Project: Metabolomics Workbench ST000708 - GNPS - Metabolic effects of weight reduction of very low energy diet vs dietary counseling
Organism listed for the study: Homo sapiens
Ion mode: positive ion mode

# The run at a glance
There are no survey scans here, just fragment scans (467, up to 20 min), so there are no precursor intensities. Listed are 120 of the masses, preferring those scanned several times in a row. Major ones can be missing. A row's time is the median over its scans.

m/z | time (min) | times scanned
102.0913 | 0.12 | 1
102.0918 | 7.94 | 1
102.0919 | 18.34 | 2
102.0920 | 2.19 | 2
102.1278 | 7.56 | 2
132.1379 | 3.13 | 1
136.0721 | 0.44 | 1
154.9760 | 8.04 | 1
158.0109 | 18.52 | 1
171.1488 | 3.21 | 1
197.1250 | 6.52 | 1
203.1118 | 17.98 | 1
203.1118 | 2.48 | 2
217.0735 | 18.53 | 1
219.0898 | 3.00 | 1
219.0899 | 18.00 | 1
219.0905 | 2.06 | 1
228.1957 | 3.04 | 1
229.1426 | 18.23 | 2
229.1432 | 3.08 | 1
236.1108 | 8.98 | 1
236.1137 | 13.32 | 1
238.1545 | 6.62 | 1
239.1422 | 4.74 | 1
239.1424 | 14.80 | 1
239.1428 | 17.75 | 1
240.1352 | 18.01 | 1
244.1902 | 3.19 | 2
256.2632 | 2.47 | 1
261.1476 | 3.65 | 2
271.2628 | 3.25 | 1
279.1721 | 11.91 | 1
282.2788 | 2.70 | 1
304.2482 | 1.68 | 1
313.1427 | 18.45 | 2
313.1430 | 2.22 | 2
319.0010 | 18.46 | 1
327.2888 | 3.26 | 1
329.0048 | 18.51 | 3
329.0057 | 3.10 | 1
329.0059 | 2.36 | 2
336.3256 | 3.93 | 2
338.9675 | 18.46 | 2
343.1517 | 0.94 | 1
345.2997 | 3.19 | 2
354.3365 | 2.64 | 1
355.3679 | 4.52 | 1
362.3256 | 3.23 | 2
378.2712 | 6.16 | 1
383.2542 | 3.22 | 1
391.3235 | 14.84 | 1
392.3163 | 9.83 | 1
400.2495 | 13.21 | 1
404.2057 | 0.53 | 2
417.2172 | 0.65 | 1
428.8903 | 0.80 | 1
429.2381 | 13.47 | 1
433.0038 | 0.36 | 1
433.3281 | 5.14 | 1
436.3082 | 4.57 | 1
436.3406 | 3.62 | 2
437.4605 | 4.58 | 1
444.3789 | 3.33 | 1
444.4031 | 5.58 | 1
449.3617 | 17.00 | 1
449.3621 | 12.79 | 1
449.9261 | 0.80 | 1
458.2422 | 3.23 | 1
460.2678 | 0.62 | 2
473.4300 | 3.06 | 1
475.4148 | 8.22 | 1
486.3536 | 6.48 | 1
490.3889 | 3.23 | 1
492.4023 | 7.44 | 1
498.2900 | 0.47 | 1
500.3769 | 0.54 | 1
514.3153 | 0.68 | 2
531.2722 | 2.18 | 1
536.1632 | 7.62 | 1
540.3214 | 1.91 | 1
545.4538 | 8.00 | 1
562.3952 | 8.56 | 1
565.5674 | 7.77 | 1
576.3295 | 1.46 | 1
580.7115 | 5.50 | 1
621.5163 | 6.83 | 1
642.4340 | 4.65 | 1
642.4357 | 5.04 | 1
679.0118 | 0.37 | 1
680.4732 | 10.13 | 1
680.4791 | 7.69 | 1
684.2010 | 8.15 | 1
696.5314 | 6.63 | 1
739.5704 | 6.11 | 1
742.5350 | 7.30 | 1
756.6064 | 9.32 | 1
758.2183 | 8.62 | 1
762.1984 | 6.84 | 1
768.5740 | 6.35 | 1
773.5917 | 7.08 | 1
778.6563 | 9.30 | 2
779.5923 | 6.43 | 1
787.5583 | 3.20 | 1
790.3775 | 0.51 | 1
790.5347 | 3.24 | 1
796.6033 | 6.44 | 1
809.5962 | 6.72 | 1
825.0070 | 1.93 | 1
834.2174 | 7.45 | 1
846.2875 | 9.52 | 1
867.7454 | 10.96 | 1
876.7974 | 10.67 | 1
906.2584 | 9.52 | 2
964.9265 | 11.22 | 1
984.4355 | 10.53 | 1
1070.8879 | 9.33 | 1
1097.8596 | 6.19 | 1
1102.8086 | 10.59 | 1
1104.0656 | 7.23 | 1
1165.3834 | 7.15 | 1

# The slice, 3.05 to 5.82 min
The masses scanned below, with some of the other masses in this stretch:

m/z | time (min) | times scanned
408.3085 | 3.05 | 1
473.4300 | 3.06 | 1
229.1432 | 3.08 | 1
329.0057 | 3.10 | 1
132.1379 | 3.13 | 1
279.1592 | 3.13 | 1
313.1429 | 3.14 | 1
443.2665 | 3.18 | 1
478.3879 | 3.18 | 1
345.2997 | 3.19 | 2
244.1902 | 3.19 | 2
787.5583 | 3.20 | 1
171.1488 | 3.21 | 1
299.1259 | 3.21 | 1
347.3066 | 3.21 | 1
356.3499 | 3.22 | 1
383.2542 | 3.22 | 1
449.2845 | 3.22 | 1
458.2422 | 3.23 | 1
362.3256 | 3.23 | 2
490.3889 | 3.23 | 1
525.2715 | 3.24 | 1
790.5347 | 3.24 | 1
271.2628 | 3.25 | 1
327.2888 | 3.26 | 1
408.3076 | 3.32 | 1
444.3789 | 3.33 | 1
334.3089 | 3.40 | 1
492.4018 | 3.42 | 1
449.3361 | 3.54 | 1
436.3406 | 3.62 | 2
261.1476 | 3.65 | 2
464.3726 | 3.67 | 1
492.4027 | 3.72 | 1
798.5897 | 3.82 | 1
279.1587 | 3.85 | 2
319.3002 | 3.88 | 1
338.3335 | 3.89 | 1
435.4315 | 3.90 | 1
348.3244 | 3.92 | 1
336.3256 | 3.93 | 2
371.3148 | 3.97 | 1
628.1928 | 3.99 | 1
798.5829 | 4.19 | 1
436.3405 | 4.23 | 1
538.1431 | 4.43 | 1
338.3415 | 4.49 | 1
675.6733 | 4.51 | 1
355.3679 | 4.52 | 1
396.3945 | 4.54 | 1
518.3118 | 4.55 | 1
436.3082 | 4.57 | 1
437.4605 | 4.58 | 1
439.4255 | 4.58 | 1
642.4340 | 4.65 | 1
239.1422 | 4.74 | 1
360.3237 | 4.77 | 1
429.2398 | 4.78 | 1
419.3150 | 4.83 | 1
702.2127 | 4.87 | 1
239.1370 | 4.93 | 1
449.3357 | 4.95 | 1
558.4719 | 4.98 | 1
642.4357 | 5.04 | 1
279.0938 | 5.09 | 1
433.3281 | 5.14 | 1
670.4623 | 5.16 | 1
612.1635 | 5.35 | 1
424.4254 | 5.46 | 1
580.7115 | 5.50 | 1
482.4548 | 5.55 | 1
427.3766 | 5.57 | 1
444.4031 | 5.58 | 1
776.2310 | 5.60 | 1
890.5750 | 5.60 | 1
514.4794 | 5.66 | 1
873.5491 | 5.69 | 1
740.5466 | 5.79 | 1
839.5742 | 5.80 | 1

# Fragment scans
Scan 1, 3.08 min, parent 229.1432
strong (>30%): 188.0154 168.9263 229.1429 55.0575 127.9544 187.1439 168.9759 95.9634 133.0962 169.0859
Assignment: Ion formula probably C12H21O4+. The call may need more than this one scan. Some main peaks are unassigned, so the spectrum may be mixed.

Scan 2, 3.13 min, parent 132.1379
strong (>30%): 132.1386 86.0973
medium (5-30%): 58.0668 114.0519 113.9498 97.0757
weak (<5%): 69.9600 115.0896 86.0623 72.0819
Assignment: Losses from the precursor: C2H6O to 86.0973. No formula scored well. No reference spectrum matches.

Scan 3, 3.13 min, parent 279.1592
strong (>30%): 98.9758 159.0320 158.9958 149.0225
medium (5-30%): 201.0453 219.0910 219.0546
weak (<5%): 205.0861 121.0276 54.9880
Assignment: Probably not a sample metabolite as such: calcium adduct ion, CaC10H27N2O4+. (p = 0.73)

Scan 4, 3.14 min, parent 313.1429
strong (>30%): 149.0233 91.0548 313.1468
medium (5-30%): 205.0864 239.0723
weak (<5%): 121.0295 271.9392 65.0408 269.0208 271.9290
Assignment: [M+H]+ of C19H20O4; probably Benzyl butyl phthalate, CCCCOC(=O)c1ccccc1C(=O)OCc1ccccc1 or a near isomer. (p = 0.81). Class: Benzene and substituted derivatives.
Fragment ions:
91.0548 C7H7+
149.0233 C8H5O3+
205.0864 C12H13O3+
313.1468 C19H21O4+ (precursor)
Structure candidates for C19H20O4 [M+H]+, most likely first:
Benzyl butyl phthalate, CCCCOC(=O)c1ccccc1C(=O)OCc1ccccc1, p=0.45
none of these, p=0.55

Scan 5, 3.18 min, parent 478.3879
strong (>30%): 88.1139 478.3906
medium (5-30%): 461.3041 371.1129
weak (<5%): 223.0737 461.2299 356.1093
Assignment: Ion formula probably C29H52NO4+. This scan alone may not settle the call.

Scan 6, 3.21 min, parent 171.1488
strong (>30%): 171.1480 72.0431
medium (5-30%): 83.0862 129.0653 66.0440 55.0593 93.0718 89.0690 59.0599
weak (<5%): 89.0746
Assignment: The ion is C9H19N2O+.

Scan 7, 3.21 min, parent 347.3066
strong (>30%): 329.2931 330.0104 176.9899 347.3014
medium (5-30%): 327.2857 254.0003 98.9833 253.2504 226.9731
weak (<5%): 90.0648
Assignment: Ion formula probably C22H39N2O+. This scan alone may not settle the call.

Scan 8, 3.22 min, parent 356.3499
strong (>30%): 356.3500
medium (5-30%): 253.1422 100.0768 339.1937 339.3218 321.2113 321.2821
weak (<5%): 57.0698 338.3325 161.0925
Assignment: Small ions: 57.0698 C4H9+. No formula scored well. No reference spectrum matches.

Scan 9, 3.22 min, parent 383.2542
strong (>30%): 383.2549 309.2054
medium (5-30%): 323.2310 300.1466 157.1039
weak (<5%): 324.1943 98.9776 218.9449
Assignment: Ion formula probably C20H40KO4+. This ion alone may not settle the call.

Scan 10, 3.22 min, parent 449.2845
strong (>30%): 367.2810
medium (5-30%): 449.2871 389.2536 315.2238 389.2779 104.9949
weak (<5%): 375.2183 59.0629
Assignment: Ranked ion formulas (unconfirmed): C21H41N2O8+, score 0.11. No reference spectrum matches.

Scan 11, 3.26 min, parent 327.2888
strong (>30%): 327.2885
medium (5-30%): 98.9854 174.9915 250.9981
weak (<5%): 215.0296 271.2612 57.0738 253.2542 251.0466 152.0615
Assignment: Ion formula probably C20H39O3+. This ion alone may not settle the call.

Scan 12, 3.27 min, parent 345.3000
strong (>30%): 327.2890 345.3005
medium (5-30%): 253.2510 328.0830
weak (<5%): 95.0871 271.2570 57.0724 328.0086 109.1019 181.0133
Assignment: C20H41O4+; most likely C20H40O4 as [M+H]+. No structure assigned. This scan alone may not settle the call. (p = 0.74).
Fragment ions:
327.2890 C20H39O3+ (loss of H2O)
345.3005 C20H41O4+ (precursor)

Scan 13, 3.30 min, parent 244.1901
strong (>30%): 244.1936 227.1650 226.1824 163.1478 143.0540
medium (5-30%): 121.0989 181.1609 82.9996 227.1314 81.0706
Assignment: No formula scored well. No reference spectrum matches.

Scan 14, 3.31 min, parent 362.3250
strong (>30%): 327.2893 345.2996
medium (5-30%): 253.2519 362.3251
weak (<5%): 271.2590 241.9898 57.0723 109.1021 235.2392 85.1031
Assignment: Comes out with scan 12, and the two masses fit one molecule, C20H40O4, as [M+H]+ there and [M+NH4]+ here. Probably MG 17:0, C20H40O4, as [M+NH4]+. (p = 0.83).
Fragment ions:
253.2519 C17H33O+
327.2893 C20H39O3+ (loss of H2O + NH3)
345.2996 C20H41O4+ (loss of NH3)
362.3251 C20H44NO4+ (precursor)

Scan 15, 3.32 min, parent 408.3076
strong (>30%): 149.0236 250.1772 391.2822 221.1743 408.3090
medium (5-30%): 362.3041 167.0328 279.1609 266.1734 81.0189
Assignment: Losses from the precursor: NH3 to 391.2822. Ranked ion formulas (unconfirmed): C22H43NNaO4+, score 0.21. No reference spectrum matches.

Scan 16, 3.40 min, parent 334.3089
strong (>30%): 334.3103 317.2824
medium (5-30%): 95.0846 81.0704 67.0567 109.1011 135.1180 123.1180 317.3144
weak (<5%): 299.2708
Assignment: The ion is C22H40NO+. This scan alone may not settle the call.

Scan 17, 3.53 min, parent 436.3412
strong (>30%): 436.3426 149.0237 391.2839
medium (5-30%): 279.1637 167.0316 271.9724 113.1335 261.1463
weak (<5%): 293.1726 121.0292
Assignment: C26H46NO4+; most likely C26H42O4 as [M+NH4]+. No structure assigned. (p = 0.83). Class: Benzene and substituted derivatives. This scan alone may not settle the call.
Fragment ions:
121.0292 C7H5O2+
149.0237 C8H5O3+
391.2839 C24H39O4+ (loss of C2H7N)
436.3426 C26H46NO4+ (precursor)

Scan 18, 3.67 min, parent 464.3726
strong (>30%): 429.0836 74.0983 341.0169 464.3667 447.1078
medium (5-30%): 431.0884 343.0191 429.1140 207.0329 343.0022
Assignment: Likely siloxane background ion. (p = 0.95)

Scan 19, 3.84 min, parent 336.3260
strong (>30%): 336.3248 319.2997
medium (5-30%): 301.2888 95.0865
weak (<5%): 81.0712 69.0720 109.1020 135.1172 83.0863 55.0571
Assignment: The ion is C22H42NO+. (p = 0.99).
Fragment ions:
83.0863 C6H11+
95.0865 C7H11+
109.1020 C8H13+
135.1172 C10H15+
301.2888 C22H37+ (loss of H2O + NH3)
319.2997 C22H39O+ (loss of NH3)
336.3248 C22H42NO+ (precursor)

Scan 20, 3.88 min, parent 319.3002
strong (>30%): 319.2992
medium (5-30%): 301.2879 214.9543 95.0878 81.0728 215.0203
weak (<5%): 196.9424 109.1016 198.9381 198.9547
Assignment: The ion is C22H39O+. This scan alone may not settle the call.

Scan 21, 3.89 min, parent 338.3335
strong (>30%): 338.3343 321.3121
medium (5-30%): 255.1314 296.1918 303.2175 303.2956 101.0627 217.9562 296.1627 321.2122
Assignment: Losses from the precursor: H2O + NH3 to 303.2956. No formula scored well. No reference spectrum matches.

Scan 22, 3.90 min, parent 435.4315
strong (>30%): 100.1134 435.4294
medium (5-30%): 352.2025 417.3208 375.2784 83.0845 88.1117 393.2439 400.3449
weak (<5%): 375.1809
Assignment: Ion formula probably C28H55N2O+. This scan alone may not settle the call.

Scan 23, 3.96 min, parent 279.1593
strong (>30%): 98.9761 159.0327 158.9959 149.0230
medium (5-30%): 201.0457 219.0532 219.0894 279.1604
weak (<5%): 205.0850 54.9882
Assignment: Probably not a sample metabolite as such: calcium adduct ion, CaC10H27N2O4+. (p = 0.73)

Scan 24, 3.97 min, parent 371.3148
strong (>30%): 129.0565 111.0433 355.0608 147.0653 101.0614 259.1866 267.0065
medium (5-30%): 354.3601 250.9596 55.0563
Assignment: Small ions: 147.0653 C6H11O4+. No formula scored well. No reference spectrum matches.

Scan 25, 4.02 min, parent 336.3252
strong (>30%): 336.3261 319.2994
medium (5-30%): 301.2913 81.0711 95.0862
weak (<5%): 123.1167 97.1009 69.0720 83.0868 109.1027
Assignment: The ion is C22H42NO+. This scan alone may not settle the call. (p = 0.97).
Fragment ions:
95.0862 C7H11+
97.1009 C7H13+
123.1167 C9H15+
319.2994 C22H39O+ (loss of NH3)
336.3261 C22H42NO+ (precursor)

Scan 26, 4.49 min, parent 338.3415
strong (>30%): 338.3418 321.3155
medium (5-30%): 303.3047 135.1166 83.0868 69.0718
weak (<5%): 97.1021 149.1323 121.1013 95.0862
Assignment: The ion is C22H44NO+. (p = 1.00). Class: Fatty Acyls.
Fragment ions:
95.0862 C7H11+
97.1021 C7H13+
121.1013 C9H13+
135.1166 C10H15+
149.1323 C11H17+
303.3047 C22H39+ (loss of H2O + NH3)
321.3155 C22H41O+ (loss of NH3)
338.3418 C22H44NO+ (precursor)

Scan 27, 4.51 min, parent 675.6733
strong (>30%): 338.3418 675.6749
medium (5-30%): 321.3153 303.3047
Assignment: The ion is C44H87N2O2+. (p = 0.98). Class: Fatty Acyls.
Fragment ions:
303.3047 C22H39+
321.3153 C22H41O+
338.3418 C22H44NO+
675.6749 C44H87N2O2+ (precursor)

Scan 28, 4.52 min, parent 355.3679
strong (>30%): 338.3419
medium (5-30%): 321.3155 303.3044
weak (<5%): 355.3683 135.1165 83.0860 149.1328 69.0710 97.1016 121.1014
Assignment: Ion formula probably C22H47N2O+. (p = 0.81).
Fragment ions:
338.3419 C22H44NO+ (loss of NH3)
355.3683 C22H47N2O+ (precursor)

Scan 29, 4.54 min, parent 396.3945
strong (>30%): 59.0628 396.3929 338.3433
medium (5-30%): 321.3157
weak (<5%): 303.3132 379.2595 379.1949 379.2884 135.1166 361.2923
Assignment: Ion formula probably C24H50N3O+. This ion alone may not settle the call. Some main peaks are unassigned, so the spectrum may be mixed.

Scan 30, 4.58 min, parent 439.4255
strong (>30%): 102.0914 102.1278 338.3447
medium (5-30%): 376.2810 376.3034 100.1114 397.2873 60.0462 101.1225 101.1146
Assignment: Small ions: 102.1278 C6H16N+, 102.0914 C5H12NO+, 100.1114 C6H14N+. No formula scored well. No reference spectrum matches.

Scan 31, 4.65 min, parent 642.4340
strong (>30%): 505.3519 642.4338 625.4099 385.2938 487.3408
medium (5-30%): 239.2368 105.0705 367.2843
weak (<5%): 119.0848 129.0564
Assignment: Ranked ion formulas (unconfirmed): C38H60NO7+, score 0.63. Assuming C38H60NO7+: assigned ions: 625.4099 C38H57O7+, 505.3519 C30H49O6+, 487.3408 C30H47O5+, 385.2938 C22H41O5+, 367.2843 C22H39O4+, 239.2368 C16H31O+, 105.0705 C8H9+. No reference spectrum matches.

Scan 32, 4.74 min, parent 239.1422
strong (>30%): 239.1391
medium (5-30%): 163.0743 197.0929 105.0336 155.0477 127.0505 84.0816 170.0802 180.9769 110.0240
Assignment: No formula scored well. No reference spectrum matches.

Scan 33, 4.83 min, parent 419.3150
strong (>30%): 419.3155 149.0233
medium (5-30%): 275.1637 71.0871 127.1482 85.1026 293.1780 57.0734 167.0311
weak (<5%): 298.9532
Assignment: Ion formula probably C26H43O4+. This ion alone may not settle the call. (p = 0.89).
Fragment ions:
127.1482 C9H19+
149.0233 C8H5O3+
275.1637 C17H23O3+
419.3155 C26H43O4+ (precursor)

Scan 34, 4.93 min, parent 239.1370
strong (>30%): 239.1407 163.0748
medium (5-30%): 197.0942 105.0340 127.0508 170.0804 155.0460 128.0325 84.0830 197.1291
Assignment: No formula scored well. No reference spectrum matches.

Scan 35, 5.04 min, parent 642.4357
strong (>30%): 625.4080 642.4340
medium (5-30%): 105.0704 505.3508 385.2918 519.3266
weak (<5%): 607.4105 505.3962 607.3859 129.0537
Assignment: Ion formula probably C38H60NO7+. (p = 0.51).
Fragment ions:
105.0704 C8H9+
505.3508 C30H49O6+
625.4080 C38H57O7+ (loss of NH3)
642.4340 C38H60NO7+ (precursor)
Structure candidates for C38H56O7 [M+NH4]+, most likely first:
CCCCCCCCCCCCCCCC(=O)OCC(O)C1OC(c2ccc(C)cc2)OC2COC(c3ccc(C)cc3)OC21 (in silico), p=0.10
none of these, p=0.90

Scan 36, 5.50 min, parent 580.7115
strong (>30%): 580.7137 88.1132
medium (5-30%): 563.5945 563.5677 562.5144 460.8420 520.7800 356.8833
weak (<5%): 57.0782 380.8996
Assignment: Likely inorganic or metal-containing ion. (p = 0.65)

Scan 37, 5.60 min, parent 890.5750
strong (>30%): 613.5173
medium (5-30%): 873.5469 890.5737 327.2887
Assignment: C46H85NO13P+; most likely C46H81O13P as [M+NH4]+. No structure assigned. (p = 0.99). Class: Glycerophospholipids.
Fragment ions:
327.2887 C20H39O3+
613.5173 C40H69O4+
873.5469 C46H82O13P+ (loss of NH3)
890.5737 C46H85NO13P+ (precursor)

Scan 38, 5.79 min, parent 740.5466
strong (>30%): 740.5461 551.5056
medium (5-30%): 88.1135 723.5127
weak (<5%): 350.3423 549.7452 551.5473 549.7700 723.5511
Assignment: Ion formula probably C38H79NO10P+.

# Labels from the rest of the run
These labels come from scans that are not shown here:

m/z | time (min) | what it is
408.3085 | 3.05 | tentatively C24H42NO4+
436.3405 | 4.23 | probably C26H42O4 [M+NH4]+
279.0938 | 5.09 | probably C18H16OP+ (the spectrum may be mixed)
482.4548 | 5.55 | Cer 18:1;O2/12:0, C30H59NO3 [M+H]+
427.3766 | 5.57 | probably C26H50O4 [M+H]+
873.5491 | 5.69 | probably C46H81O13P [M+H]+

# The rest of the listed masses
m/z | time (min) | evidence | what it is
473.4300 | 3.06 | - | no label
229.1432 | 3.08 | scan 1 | tentatively C12H21O4+ (the spectrum may be mixed)
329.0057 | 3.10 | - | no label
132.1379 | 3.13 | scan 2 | no label
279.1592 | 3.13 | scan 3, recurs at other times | probably a calcium adduct ion (perhaps background, or a peak's tail)
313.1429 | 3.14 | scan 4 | likely Benzyl butyl phthalate or an isomer, C19H20O4 [M+H]+, usually a lab contaminant
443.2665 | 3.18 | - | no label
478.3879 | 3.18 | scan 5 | tentatively C29H52NO4+
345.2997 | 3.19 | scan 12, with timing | probably [M+H]+ of the molecule that gives 362.3256 (likely MG 17:0)
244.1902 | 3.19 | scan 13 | no label
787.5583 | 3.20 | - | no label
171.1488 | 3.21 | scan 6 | probably C9H19N2O+
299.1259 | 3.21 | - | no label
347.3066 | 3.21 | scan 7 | tentatively C22H39N2O+
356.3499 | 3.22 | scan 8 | no label
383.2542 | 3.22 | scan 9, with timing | probably [M+K]+ of the molecule that gives 362.3256 (likely MG 17:0)
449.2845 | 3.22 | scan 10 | no label
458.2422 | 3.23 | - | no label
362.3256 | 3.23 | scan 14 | likely MG 17:0, C20H40O4 [M+NH4]+
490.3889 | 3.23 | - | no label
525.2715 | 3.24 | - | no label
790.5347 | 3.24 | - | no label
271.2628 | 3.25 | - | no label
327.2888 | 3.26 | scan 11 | tentatively C20H39O3+
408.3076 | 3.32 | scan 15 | no label
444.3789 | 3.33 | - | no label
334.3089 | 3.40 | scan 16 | probably C22H40NO+
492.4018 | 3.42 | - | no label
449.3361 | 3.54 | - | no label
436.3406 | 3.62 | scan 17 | probably C26H42O4 [M+NH4]+
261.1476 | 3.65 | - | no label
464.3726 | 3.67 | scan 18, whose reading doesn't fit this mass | no label
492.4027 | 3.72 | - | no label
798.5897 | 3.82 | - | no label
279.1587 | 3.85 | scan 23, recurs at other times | probably a calcium adduct ion (perhaps background, or a peak's tail)
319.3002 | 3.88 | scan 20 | probably C22H39O+
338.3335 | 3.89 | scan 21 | no label
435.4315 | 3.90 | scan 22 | tentatively C28H55N2O+
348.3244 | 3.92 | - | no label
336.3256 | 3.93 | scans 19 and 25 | C22H42NO+
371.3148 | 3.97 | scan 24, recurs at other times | no label (perhaps background, or a peak's tail)
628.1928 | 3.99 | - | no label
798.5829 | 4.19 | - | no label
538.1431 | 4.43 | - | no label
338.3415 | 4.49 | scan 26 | C22H44NO+
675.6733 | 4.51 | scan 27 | C44H87N2O2+
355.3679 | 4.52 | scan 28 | tentatively C22H47N2O+
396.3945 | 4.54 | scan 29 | tentatively C24H50N3O+ (the spectrum may be mixed)
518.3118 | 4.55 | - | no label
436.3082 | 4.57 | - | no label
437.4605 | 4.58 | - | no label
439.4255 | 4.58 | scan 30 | no label
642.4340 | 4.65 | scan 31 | no label
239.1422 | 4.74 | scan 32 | no label
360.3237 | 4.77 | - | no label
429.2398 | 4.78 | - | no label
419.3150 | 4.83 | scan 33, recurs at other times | tentatively C26H43O4+ (perhaps background, or a peak's tail)
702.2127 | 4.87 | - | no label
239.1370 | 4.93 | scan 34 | no label
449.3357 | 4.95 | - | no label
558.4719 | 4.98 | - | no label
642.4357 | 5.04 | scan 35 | tentatively C38H60NO7+
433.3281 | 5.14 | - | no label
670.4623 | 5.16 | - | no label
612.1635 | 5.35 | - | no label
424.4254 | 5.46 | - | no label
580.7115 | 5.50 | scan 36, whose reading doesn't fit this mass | no label
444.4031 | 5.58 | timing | probably [M+NH4]+ of the molecule that gives 427.3766 (C26H50O4)
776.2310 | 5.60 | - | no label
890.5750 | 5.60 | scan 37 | probably C46H81O13P [M+NH4]+
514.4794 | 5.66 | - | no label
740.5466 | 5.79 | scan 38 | tentatively C38H79NO10P+
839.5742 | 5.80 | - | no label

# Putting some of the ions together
- At 3.23 min, 3 masses probably come from one molecule, likely MG 17:0 (C20H40O4): 362.3256 [M+NH4]+, 345.2997 [M+H]+ and 383.2542 [M+K]+.
- At 5.57 min, 2 masses probably come from one molecule, C26H50O4: 427.3766 [M+H]+ and 444.4031 [M+NH4]+.